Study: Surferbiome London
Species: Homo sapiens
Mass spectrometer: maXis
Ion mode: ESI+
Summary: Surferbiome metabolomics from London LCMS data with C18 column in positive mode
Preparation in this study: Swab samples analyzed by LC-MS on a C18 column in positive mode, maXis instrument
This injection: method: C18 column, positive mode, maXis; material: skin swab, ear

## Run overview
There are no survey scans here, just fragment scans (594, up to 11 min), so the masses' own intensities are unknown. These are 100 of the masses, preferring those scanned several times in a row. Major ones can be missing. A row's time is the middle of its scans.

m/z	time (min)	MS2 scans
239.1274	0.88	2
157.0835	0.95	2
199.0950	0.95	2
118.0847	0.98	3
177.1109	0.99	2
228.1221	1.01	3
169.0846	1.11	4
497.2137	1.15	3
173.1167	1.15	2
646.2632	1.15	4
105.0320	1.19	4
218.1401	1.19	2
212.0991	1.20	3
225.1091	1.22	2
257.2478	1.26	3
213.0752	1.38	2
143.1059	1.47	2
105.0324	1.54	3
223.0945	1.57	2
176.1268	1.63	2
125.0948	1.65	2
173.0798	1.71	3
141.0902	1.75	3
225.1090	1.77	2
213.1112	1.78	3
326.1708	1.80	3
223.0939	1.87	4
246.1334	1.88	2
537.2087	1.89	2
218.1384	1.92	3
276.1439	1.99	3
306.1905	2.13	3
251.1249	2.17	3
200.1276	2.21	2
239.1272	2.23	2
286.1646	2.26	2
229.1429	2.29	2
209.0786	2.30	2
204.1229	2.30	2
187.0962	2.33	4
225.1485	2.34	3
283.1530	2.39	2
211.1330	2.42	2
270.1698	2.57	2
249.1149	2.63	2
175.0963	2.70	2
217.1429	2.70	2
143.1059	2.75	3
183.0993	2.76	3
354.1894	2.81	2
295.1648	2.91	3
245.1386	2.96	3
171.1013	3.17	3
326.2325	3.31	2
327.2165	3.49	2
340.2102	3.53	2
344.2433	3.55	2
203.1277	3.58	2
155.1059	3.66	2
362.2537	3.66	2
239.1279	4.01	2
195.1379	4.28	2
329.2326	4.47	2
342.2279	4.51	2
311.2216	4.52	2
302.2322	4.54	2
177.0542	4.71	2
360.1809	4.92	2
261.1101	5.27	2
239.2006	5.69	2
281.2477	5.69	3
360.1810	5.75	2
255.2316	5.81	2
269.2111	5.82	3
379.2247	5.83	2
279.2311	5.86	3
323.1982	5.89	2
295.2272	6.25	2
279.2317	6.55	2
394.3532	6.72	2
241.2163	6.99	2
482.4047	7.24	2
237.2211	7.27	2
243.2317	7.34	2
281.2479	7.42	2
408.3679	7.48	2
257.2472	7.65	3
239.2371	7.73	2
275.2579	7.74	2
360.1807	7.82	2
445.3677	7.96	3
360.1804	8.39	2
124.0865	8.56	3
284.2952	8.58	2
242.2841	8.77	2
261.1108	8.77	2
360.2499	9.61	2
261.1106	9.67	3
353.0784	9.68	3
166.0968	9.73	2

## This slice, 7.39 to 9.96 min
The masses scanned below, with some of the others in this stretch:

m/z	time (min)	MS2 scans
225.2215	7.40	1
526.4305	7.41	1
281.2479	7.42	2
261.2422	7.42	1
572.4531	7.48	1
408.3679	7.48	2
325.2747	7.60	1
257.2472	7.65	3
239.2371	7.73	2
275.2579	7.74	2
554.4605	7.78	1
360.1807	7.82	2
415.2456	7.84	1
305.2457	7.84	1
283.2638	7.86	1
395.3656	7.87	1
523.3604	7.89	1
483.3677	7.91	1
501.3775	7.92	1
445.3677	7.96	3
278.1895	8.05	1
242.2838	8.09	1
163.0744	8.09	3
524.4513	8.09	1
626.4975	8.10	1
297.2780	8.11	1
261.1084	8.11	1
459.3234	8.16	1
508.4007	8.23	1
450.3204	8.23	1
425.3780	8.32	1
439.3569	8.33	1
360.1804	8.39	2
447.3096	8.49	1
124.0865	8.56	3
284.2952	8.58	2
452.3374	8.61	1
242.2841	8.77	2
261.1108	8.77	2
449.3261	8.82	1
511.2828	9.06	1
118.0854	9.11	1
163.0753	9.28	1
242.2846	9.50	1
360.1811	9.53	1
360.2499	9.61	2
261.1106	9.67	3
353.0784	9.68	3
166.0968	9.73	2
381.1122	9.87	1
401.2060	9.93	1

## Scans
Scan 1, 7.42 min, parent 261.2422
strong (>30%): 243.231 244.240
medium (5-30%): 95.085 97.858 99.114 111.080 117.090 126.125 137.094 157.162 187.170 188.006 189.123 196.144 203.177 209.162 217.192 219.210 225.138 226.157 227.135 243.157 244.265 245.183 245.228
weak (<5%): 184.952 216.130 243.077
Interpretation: Best ion formula, uncertain: C15H33O3+.

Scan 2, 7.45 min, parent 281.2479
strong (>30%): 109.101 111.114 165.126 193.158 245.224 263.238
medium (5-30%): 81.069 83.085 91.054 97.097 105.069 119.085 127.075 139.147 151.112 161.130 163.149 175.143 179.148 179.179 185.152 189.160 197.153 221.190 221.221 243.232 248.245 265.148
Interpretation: Ion formula C18H33O2+; adduct and structure open. Estimated probability 1.00.
Fragment ions: 81.069 C6H9+; 83.085 C6H11+ (C12H22O2 lost); 91.054 C7H7+; 105.069 C8H9+; 109.101 C8H13+ (C10H20O2 lost); 119.085 C9H11+; 127.075 C7H11O2+ (C11H22 lost); 139.147 C10H19+ (C8H14O2 lost); 151.112 C10H15O+ (C8H18O lost); 165.126 C11H17O+ (C7H16O lost); 179.179 C13H23+ (C5H10O2 lost); 185.152 C11H21O2+ (C7H12 lost); 193.158 C13H21O+ (C5H12O lost); 197.153 C12H21O2+ (C6H12 lost); 221.190 C15H25O+ (C3H8O lost); 243.232 C15H31O2+ (C3H2 lost); 245.224 C18H29+ (2 H2O lost)

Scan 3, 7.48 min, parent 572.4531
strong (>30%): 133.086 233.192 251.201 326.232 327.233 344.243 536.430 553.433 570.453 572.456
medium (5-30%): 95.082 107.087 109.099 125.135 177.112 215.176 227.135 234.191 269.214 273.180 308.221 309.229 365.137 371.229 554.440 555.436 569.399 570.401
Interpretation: Mass differences fit H2O to 554.440, 2 H2O to 536.430. Low-mass fragments fit 133.086 C6H13O3+. Possible markers: 133.086 (polyethylene glycol unit).

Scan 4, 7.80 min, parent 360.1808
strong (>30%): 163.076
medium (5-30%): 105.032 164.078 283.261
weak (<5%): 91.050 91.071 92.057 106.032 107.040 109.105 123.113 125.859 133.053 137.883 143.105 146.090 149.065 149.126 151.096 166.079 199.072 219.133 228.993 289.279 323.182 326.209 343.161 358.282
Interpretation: Ion formula C20H26NO5+; adduct and structure open. Estimated probability 0.97.
Fragment ions: 151.096 C6H15O4+; 163.076 C10H11O2+ (C10H15NO3 lost)

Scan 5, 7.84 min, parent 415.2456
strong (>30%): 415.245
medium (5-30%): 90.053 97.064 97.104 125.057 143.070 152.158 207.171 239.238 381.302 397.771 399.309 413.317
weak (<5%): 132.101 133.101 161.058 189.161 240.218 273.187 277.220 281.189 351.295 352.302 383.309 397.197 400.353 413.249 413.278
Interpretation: Best ion formula, uncertain: C23H36NaO5+.

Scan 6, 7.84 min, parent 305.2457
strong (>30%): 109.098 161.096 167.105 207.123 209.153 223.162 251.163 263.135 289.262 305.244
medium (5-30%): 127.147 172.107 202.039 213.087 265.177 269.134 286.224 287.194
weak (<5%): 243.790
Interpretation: Ion formula C18H34NaO2+; adduct and structure open. This ion alone may not settle the call.

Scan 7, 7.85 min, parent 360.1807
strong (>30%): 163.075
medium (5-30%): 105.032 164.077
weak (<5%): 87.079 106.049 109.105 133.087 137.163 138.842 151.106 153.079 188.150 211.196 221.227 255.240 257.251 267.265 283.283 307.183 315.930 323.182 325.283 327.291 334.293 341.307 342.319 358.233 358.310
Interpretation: Ion formula C20H26NO5+; adduct and structure open. A better scan would help confirm this. Estimated probability 0.96.
Fragment ions: 163.075 C10H11O2+ (C10H15NO3 lost)

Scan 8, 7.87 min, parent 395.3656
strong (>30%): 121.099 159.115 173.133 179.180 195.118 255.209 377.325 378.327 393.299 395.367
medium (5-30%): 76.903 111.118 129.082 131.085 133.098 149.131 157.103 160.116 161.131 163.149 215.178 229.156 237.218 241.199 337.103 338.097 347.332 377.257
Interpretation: Low-mass fragments fit 173.133 C13H17+, 161.131 C12H17+, 131.085 C10H11+.

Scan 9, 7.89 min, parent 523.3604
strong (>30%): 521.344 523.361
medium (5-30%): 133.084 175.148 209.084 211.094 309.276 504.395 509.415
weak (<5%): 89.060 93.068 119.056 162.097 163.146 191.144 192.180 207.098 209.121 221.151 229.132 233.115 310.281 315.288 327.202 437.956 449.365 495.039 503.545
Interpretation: Ion formula C28H52NaO7+; adduct and structure open. This ion alone may not settle the call.

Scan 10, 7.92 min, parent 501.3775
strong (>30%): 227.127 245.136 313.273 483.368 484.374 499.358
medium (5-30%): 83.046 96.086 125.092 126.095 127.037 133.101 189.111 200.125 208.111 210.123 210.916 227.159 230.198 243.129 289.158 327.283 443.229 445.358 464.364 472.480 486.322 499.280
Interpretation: Best ion formula, uncertain: C28H53O7+. This ion alone may not settle the call.

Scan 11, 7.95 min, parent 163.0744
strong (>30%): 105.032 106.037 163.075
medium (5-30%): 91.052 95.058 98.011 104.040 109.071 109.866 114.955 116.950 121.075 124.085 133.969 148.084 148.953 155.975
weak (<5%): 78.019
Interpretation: Best ion formula, uncertain: C10H11O2+. A better scan would help confirm this. Some main peaks are unassigned, so the spectrum may be mixed.

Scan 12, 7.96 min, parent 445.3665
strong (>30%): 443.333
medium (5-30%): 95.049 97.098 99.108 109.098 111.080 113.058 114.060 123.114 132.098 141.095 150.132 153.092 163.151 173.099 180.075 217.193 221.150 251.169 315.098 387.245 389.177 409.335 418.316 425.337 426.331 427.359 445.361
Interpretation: Best ion formula, uncertain: C29H49O3+. A better scan would help confirm this. Some main peaks are unassigned, so the spectrum may be mixed.

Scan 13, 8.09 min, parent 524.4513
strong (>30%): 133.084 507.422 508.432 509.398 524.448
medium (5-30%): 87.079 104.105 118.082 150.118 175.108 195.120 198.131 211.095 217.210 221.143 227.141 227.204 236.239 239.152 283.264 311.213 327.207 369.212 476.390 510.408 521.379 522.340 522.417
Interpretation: Mass differences fit NH3 to 507.422.

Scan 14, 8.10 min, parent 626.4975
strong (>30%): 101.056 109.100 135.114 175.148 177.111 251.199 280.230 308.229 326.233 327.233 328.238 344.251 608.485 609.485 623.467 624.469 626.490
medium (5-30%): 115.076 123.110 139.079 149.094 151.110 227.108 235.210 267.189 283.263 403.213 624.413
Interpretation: Mass differences fit H2O to 608.485. Low-mass fragments fit 115.076 C6H11O2+, 109.100 C8H13+.

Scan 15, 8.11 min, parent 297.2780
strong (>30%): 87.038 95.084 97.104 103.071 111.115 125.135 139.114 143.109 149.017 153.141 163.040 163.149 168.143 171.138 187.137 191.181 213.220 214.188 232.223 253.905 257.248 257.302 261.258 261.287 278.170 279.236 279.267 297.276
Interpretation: Best ion formula, uncertain: C19H37O2+. Some main peaks are unassigned, so the spectrum may be mixed.

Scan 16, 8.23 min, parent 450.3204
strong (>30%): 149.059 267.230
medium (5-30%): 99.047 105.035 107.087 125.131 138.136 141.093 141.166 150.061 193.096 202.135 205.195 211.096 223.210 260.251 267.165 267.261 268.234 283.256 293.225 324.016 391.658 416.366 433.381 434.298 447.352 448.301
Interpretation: Best ion formula, uncertain: C26H44NO5+. A better scan would help confirm this.

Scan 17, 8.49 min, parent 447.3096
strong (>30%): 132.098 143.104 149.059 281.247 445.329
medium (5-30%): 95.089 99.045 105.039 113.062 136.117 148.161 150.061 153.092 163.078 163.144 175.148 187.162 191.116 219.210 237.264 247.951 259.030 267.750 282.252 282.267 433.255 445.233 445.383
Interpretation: Best ion formula, uncertain: C27H43O5+. Some main peaks are unassigned, so the spectrum may be mixed.

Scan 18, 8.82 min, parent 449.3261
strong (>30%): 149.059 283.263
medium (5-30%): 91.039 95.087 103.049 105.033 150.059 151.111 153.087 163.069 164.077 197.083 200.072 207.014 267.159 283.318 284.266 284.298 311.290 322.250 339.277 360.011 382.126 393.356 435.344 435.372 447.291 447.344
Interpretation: Best ion formula, uncertain: C27H45O5+. Estimated probability 0.84.
Ranked candidates for C27H44O5 [M+H]+: CCCCCCCCC=CCCCCCCCC=C1CC(C=CC(=O)OC)(CO)OC1=O, p=0.14; 2-(2-hexadecanoyloxyethoxy)ethyl benzoate, CCCCCCCCCCCCCCCC(=O)OCCOCCOC(=O)c1ccccc1, p=0.04; something else, p=0.82
Fragment ions: 91.039 C3H7O3+; 105.033 C7H5O+; 149.059 C9H9O2+; 151.111 C10H15O+; 267.159 C15H23O4+ (C12H22O lost); 283.263 C18H35O2+ (C9H10O3 lost)

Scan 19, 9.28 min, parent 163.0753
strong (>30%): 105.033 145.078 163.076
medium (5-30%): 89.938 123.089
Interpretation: Ion formula C10H11O2+; adduct and structure open. May be an in-source fragment. Estimated probability 0.95.
Fragment ions: 105.033 C7H5O+ (C3H6O lost); 163.076 precursor

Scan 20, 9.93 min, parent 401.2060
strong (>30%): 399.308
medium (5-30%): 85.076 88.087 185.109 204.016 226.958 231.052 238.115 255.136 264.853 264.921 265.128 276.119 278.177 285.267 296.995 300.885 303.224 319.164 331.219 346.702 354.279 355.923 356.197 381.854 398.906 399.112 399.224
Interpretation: Low-mass fragments fit 88.087 C3H10N3+, 85.076 C4H9N2+.

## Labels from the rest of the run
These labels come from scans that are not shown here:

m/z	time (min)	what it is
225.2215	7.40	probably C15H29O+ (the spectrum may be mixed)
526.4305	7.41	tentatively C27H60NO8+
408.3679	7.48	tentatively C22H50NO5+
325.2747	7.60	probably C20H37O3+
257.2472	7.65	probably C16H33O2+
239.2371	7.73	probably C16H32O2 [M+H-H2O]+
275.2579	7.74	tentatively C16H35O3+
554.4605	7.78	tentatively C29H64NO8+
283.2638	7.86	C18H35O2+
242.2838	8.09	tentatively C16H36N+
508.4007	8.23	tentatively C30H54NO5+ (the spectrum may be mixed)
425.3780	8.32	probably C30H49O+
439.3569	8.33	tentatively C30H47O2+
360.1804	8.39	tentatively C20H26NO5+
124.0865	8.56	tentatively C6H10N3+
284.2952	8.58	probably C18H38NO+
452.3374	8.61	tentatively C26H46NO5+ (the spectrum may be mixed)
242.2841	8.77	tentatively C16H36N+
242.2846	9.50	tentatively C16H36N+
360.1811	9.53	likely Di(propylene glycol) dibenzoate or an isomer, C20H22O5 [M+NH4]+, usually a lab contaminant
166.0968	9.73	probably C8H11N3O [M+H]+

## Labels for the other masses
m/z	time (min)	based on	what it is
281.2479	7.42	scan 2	C18H33O2+
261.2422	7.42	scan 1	tentatively C15H33O3+
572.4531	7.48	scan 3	not assigned
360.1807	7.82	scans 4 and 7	C20H26NO5+
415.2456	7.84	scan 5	tentatively C23H36NaO5+
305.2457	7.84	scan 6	probably C18H34NaO2+
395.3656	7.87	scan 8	not assigned
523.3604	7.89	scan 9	probably C28H52NaO7+
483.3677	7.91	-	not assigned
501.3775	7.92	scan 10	tentatively C28H53O7+
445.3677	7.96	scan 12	tentatively C29H49O3+ (the spectrum may be mixed)
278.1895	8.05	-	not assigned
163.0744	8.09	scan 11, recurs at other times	tentatively C10H11O2+ (the spectrum may be mixed) (perhaps background, or a peak's tail)
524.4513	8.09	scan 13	not assigned
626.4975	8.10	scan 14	not assigned
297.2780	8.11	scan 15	tentatively C19H37O2+ (the spectrum may be mixed)
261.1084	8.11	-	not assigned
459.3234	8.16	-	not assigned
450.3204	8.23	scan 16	tentatively C26H44NO5+
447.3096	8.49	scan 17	tentatively C27H43O5+ (the spectrum may be mixed)
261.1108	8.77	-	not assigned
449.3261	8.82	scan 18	tentatively C27H45O5+
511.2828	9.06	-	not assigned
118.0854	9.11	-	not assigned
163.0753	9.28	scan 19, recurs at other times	C10H11O2+ (perhaps background, or a peak's tail)
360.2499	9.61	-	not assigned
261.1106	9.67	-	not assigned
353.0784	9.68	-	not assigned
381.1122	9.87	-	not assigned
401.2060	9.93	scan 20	not assigned